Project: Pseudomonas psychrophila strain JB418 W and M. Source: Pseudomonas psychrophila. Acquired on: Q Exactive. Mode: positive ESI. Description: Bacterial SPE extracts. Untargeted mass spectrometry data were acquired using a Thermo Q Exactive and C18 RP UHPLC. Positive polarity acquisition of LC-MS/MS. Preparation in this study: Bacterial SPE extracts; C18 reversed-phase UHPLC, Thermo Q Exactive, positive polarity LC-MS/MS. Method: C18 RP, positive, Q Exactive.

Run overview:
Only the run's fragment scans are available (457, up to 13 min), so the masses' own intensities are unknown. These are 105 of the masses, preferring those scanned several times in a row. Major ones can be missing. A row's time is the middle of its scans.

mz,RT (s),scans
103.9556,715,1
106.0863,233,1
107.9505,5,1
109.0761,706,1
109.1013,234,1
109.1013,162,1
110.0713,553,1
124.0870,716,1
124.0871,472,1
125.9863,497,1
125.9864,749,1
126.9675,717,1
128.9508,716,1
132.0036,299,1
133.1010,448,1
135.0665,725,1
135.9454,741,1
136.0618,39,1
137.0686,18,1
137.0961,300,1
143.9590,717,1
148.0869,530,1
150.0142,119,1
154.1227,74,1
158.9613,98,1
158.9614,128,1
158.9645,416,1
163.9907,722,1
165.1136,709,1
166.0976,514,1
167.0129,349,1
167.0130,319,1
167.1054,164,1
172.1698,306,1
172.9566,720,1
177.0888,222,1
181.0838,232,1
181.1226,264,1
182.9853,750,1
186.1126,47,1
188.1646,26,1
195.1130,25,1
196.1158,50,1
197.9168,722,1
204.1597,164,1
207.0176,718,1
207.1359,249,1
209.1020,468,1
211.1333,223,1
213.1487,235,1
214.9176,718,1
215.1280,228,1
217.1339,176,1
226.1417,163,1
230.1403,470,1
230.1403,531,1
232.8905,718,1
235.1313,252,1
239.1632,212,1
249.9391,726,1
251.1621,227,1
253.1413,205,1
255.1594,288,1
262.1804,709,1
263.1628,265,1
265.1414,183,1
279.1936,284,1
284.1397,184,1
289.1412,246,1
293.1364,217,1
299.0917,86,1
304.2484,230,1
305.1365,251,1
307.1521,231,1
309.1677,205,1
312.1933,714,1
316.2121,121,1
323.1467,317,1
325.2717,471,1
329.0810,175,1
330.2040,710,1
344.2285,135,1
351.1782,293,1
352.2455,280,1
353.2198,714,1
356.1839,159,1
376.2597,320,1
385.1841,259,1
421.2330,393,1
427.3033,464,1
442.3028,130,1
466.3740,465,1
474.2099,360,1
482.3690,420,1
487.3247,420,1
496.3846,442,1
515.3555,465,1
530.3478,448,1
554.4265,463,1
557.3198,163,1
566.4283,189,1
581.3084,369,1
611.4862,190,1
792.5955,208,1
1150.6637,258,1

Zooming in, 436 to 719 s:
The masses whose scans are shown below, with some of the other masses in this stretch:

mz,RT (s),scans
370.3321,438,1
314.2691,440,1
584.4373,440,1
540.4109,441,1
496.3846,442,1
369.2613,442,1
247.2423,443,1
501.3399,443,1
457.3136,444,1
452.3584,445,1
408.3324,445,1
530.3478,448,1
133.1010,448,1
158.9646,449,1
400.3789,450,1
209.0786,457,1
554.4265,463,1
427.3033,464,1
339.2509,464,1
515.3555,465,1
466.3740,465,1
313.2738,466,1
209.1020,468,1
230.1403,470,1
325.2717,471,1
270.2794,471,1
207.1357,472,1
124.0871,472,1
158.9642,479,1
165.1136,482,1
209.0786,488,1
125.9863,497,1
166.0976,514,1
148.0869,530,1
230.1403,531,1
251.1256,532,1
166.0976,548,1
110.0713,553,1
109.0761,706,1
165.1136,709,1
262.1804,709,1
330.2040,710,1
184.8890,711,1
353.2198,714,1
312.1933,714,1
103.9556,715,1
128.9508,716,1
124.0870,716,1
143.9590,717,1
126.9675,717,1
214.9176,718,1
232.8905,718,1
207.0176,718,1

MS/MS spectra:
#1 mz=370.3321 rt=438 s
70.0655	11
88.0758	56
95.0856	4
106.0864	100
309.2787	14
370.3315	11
[M+H]+ of FA 18:1 amide of diethanolamine, C22H43NO3.
Assigned peaks: m/z 370.3315 C22H44NO3+ (precursor) | m/z 309.2787 C20H37O2+ (C2H7NO lost) | m/z 106.0864 C4H12NO2+ | m/z 95.0856 C7H11+ | m/z 88.0758 C4H10NO+ | m/z 70.0655 C4H8N+

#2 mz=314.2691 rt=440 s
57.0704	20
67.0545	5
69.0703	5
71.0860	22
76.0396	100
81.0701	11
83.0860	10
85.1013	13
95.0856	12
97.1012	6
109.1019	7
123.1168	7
Neutral formula C18H35NO3 ([M+H]+); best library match N-palmitoylglycine, SMILES C(CCCCCCCCCCCCC)CC(=O)NCC(=O)O. Chain, branch and double-bond positions are not determined. (Organic acids and derivatives / Carboxylic acids and derivatives).
Assigned peaks: m/z 123.1168 C9H15+ | m/z 109.1019 C8H13+ | m/z 97.1012 C7H13+ | m/z 95.0856 C7H11+ | m/z 85.1013 C6H13+ | m/z 83.0860 C6H11+ | m/z 81.0701 C6H9+ | m/z 76.0396 C2H6NO2+ | m/z 71.0860 C5H11+ | m/z 69.0703 C5H9+ | m/z 67.0545 C5H7+ | m/z 57.0704 C4H9+

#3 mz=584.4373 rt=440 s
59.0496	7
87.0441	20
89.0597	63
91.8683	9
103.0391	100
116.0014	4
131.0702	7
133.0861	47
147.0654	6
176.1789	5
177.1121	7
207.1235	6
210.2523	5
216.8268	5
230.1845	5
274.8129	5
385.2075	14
C29H62NO10+; most likely C29H58O10 as [M+NH4]+. No structure assigned. Class: Carboxylic acids and derivatives.
Candidates for C29H58O10 [M+NH4]+, with the chance of each: 0.24 CCCCCCCCCCCCCOCCOCCOCCOCCOCCOCCOCCOCC(=O)O | 0.76 other
Assigned peaks: m/z 385.2075 C16H33O10+ | m/z 207.1235 C9H19O5+ | m/z 177.1121 C8H17O4+ | m/z 147.0654 C6H11O4+ | m/z 133.0861 C6H13O3+ | m/z 131.0702 C6H11O3+ | m/z 103.0391 C4H7O3+ | m/z 89.0597 C4H9O2+ | m/z 87.0441 C4H7O2+ | m/z 59.0496 C3H7O+

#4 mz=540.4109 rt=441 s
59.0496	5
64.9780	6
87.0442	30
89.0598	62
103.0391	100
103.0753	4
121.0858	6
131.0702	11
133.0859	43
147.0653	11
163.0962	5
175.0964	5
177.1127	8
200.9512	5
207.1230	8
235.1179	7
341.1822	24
C27H58NO9+; most likely C27H54O9 as [M+NH4]+. No structure assigned. Class: Carboxylic acids and derivatives.
Candidates for C27H54O9 [M+NH4]+, with the chance of each: 0.13 CCCCCCCCCCCCCOCCOCCOCCOCCOCCOCCOCC(=O)O | 0.87 other
Assigned peaks: m/z 235.1179 C10H19O6+ | m/z 207.1230 C9H19O5+ | m/z 177.1127 C8H17O4+ | m/z 175.0964 C8H15O4+ | m/z 163.0962 C7H15O4+ | m/z 147.0653 C6H11O4+ | m/z 133.0859 C6H13O3+ | m/z 131.0702 C6H11O3+ | m/z 121.0858 C5H13O3+ | m/z 103.0753 C5H11O2+ | m/z 103.0391 C4H7O3+ | m/z 89.0598 C4H9O2+ | m/z 87.0442 C4H7O2+ | m/z 59.0496 C3H7O+

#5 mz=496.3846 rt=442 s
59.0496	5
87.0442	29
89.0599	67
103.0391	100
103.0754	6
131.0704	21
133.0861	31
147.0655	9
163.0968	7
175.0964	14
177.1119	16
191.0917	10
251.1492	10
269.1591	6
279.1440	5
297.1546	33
C25H54NO8+; most likely C25H50O8 as [M+NH4]+. No structure assigned. Class: Carboxylic acids and derivatives.
Candidates for C25H50O8 [M+NH4]+, with the chance of each: 0.07 CCCCCCCCCCCCCOCCOCCOCCOCCOCCOCC(=O)O | 0.03 CCCCCCCCCCCCCOC(=O)COCCOCCOCCOCCOCCO (in silico) | 0.90 other
Assigned peaks: m/z 297.1546 C12H25O8+ | m/z 269.1591 C11H25O7+ | m/z 251.1492 C11H23O6+ | m/z 191.0917 C8H15O5+ | m/z 177.1119 C8H17O4+ | m/z 175.0964 C8H15O4+ | m/z 163.0968 C7H15O4+ | m/z 147.0655 C6H11O4+ | m/z 133.0861 C6H13O3+ | m/z 131.0704 C6H11O3+ | m/z 103.0754 C5H11O2+ | m/z 103.0391 C4H7O3+ | m/z 89.0599 C4H9O2+ | m/z 87.0442 C4H7O2+ | m/z 59.0496 C3H7O+

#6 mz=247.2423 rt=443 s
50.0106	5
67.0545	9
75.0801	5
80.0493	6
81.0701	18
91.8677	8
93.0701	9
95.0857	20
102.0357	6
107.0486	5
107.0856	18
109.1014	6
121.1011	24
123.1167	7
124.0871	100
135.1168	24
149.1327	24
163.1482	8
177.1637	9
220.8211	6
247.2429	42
Ion formula C18H31+; adduct and structure open.
Candidates, with the chance of each: 0.16 octadeca-7,9,12-trien-6-ol, CCCCCC=CCC=CC=CC(O)CCCCC as [M+H-H2O]+ | 0.08 octadeca-9,12,15-trien-8-ol, CCC=CCC=CCC=CC(O)CCCCCCC as [M+H-H2O]+ | 0.06 octadeca-3,6,9,12-tetraene, CCC=CCC=CCC=CCC=CCCCCC as [M+H]+ | 0.70 other
Assigned peaks: m/z 247.2429 C18H31+ (precursor) | m/z 177.1637 C13H21+ (C5H10 lost) | m/z 163.1482 C12H19+ (C6H12 lost) | m/z 149.1327 C11H17+ (C7H14 lost) | m/z 135.1168 C10H15+ | m/z 123.1167 C9H15+ | m/z 121.1011 C9H13+ | m/z 109.1014 C8H13+ | m/z 107.0856 C8H11+ | m/z 95.0857 C7H11+ | m/z 93.0701 C7H9+ | m/z 81.0701 C6H9+ | m/z 67.0545 C5H7+

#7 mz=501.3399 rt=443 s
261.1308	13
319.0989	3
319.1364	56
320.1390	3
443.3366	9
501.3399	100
Comes out with scan 5, and together they fit one molecule, C25H50O8, as [M+NH4]+ there and [M+Na]+ here. That would make the ion C25H50NaO8+.
Candidates for C25H50O8 [M+Na]+, with the chance of each: 0.48 CCCCCCCCCCCCCOCCOCCOCCOCCOCCOCC(=O)O | 0.52 other
Assigned peaks: m/z 501.3399 C25H50NaO8+ (precursor) | m/z 443.3366 C25H47O6+ | m/z 319.1364 C12H24NaO8+ | m/z 261.1308 C10H22NaO6+

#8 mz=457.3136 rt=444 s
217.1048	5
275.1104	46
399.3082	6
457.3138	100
C23H46NaO7+; most likely C23H46O7 as [M+Na]+. No structure assigned.
Candidates for C23H46O7 [M+Na]+, with the chance of each: 0.26 CCCCCCCCCCCCCOCCOCCOCCOCCOCC(=O)O | 0.74 other
Assigned peaks: m/z 457.3138 C23H46NaO7+ (precursor) | m/z 399.3082 C21H44NaO5+ (C2H2O2 lost) | m/z 275.1104 C10H20NaO7+ | m/z 217.1048 C8H18NaO5+

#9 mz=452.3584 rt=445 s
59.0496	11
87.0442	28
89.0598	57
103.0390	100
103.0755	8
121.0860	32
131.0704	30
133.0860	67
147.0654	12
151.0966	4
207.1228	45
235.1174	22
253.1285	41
Elutes with scan 8, and the two masses fit one molecule, C23H46O7, as [M+Na]+ there and [M+NH4]+ here. That would make the ion C23H50NO7+.
Assigned peaks: m/z 253.1285 C10H21O7+ | m/z 235.1174 C10H19O6+ | m/z 207.1228 C9H19O5+ | m/z 151.0966 C6H15O4+ | m/z 147.0654 C6H11O4+ | m/z 133.0860 C6H13O3+ | m/z 131.0704 C6H11O3+ | m/z 121.0860 C5H13O3+ | m/z 103.0755 C5H11O2+ | m/z 103.0390 C4H7O3+ | m/z 89.0598 C4H9O2+ | m/z 87.0442 C4H7O2+ | m/z 59.0496 C3H7O+

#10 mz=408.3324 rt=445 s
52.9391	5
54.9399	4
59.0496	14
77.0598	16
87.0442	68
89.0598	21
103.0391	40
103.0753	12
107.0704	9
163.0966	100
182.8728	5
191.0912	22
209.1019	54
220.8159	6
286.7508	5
C21H46NO6+; most likely C21H42O6 as [M+NH4]+. No structure assigned.
Assigned peaks: m/z 209.1019 C8H17O6+ | m/z 191.0912 C8H15O5+ | m/z 163.0966 C7H15O4+ | m/z 107.0704 C4H11O3+ | m/z 103.0753 C5H11O2+ | m/z 103.0391 C4H7O3+ | m/z 87.0442 C4H7O2+ | m/z 77.0598 C3H9O2+ | m/z 59.0496 C3H7O+

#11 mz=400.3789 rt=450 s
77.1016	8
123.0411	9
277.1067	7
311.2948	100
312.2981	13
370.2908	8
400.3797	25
Ion formula C24H50NO3+; adduct and structure open.
Assigned peaks: m/z 400.3797 C24H50NO3+ (precursor) | m/z 311.2948 C20H39O2+ (C4H11NO lost)

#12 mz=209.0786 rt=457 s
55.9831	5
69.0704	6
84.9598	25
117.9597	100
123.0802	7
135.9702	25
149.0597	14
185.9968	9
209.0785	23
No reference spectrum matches. No formula scored well. Fragments with one fitting formula: 123.0802 C8H11O+, 69.0704 C5H9+.

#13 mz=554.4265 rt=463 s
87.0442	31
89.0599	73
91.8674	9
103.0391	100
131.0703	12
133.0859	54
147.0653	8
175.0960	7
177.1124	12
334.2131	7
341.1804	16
C28H60NO9+; most likely C28H56O9 as [M+NH4]+. No structure assigned.
Candidates for C28H56O9 [M+NH4]+, with the chance of each: 0.13 CCCCCCCCCCOCCOCCOCCOCCOCCOCCOCC(=O)OC(C)(C)C | 0.06 CCCCCCCCCCCCCCOCCOCCOCCOCCOCCOCCOCC(=O)O | 0.05 CCCCCCCCCCCCCCOC(=O)COCCOCCOCCOCCOCCOCCO (in silico) | 0.04 CCCCCCCCCCCCOCCOCCOCCOCCOCCOCCOCC(=O)OCC (in silico) | 0.72 other
Assigned peaks: m/z 341.1804 C14H29O9+ | m/z 177.1124 C8H17O4+ | m/z 175.0960 C8H15O4+ | m/z 147.0653 C6H11O4+ | m/z 133.0859 C6H13O3+ | m/z 131.0703 C6H11O3+ | m/z 103.0391 C4H7O3+ | m/z 89.0599 C4H9O2+ | m/z 87.0442 C4H7O2+

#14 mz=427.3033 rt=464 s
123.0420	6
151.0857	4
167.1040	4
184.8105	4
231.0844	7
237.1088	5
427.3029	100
Best ion formula, uncertain: C22H44NaO6+.
Candidates for C22H44O6 [M+Na]+, with the chance of each: 0.13 2-hexadecoxy-6-(hydroxymethyl)oxane-3,4,5-triol, CCCCCCCCCCCCCCCCOC1OC(CO)C(O)C(O)C1O | 0.87 other
Assigned peaks: m/z 427.3029 C22H44NaO6+ (precursor) | m/z 231.0844 C8H16NaO6+ | m/z 167.1040 C8H16NaO2+ | m/z 123.0420 C5H8NaO2+

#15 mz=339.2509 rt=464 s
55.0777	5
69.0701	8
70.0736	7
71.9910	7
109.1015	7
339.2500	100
Best ion formula, uncertain: C18H36NaO4+.

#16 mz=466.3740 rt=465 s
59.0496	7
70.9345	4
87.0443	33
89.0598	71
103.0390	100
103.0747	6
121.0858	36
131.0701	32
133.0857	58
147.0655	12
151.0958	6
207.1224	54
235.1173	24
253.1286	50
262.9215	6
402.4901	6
C24H52NO7+; most likely C24H48O7 as [M+NH4]+. No structure assigned.
Assigned peaks: m/z 253.1286 C10H21O7+ | m/z 235.1173 C10H19O6+ | m/z 207.1224 C9H19O5+ | m/z 151.0958 C6H15O4+ | m/z 147.0655 C6H11O4+ | m/z 131.0701 C6H11O3+ | m/z 121.0858 C5H13O3+ | m/z 103.0747 C5H11O2+ | m/z 103.0390 C4H7O3+ | m/z 87.0443 C4H7O2+ | m/z 59.0496 C3H7O+

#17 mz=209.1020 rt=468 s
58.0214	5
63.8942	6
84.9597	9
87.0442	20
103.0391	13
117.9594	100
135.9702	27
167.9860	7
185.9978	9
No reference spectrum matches. No formula scored well. Fragments with one fitting formula: 103.0391 C4H7O3+, 87.0442 C4H7O2+.

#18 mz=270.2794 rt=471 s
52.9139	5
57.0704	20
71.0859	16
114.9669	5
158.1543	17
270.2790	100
C17H36NO+; most likely C17H35NO as [M+H]+. No structure assigned.
Candidates for C17H35NO [M+H]+, with the chance of each: 0.24 3-tetradecyl-1,3-oxazolidine, CCCCCCCCCCCCCCN1CCOC1 | 0.76 other
Assigned peaks: m/z 270.2790 C17H36NO+ (precursor) | m/z 158.1543 C9H20NO+ | m/z 71.0859 C5H11+ | m/z 57.0704 C4H9+

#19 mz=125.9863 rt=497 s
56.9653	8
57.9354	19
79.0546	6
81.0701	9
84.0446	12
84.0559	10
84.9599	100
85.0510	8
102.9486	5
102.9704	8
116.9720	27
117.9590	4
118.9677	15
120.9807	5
Reads as inorganic or metal-containing ion.

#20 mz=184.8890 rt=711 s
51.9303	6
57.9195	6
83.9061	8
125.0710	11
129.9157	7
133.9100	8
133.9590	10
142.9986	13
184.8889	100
Reads as inorganic or metal-containing ion.

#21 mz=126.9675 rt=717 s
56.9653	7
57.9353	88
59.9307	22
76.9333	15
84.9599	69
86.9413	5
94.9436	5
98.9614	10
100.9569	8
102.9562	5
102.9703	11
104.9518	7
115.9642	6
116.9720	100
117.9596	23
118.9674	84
Reads as inorganic or metal-containing ion.

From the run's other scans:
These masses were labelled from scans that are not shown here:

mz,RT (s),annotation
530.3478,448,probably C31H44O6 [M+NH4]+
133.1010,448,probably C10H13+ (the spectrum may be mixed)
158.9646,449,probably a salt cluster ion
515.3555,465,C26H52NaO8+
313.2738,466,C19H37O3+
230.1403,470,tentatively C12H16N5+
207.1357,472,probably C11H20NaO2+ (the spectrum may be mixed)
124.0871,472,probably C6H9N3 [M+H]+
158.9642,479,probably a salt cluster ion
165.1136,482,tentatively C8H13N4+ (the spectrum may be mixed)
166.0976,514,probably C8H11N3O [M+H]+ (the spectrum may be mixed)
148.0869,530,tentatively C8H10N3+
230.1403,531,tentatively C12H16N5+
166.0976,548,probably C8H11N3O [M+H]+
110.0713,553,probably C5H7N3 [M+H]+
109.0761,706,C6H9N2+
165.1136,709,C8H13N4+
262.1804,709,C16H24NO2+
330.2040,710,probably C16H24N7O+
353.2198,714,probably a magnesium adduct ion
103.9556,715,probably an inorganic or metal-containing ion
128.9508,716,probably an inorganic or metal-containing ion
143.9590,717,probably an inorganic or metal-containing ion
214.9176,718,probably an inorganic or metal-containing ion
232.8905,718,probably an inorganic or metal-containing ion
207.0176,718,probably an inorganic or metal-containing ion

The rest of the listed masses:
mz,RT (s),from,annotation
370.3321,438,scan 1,"FA 18:1 amide of diethanolamine, C22H43NO3 [M+H]+, usually a lab contaminant"
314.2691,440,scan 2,"putatively N-palmitoylglycine or an isomer, C18H35NO3 [M+H]+"
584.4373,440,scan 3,"probably C29H58O10 [M+NH4]+, in a PEG-type series, so probably a contaminant"
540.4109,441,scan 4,"probably C27H54O9 [M+NH4]+, in a PEG-type series, so probably a contaminant"
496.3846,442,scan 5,"probably C25H50O8 [M+NH4]+, in a PEG-type series, so probably a contaminant"
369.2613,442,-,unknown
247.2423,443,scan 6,C18H31+
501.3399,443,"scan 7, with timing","probably [M+Na]+ of the molecule that gives 496.3846 (C25H50O8), in a PEG-type series, so probably a contaminant"
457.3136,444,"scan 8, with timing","probably [M+Na]+ of the molecule that gives 452.3584 (C23H46O7), in a PEG-type series, so probably a contaminant"
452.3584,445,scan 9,"probably C23H46O7 [M+NH4]+, in a PEG-type series, so probably a contaminant"
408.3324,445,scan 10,"probably C21H42O6 [M+NH4]+, in a PEG-type series, so probably a contaminant"
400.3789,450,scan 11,C24H50NO3+
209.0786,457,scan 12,unknown
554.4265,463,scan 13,probably C28H56O9 [M+NH4]+
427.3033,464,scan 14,tentatively C22H44NaO6+
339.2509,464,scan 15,tentatively C18H36NaO4+
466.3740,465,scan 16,probably C24H48O7 [M+NH4]+
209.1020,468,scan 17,unknown
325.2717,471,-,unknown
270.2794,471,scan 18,probably C17H35NO [M+H]+
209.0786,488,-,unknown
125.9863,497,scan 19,probably an inorganic or metal-containing ion
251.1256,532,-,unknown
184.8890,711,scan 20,probably an inorganic or metal-containing ion
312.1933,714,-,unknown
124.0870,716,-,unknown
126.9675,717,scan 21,probably an inorganic or metal-containing ion

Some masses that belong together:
- At 442 s, 2 masses probably come from one molecule, C25H50O8, in a PEG-type series, so probably a contaminant: 496.3846 [M+NH4]+ and 501.3399 [M+Na]+.
- At 445 s, 2 masses probably come from one molecule, C23H46O7, in a PEG-type series, so probably a contaminant: 452.3584 [M+NH4]+ and 457.3136 [M+Na]+.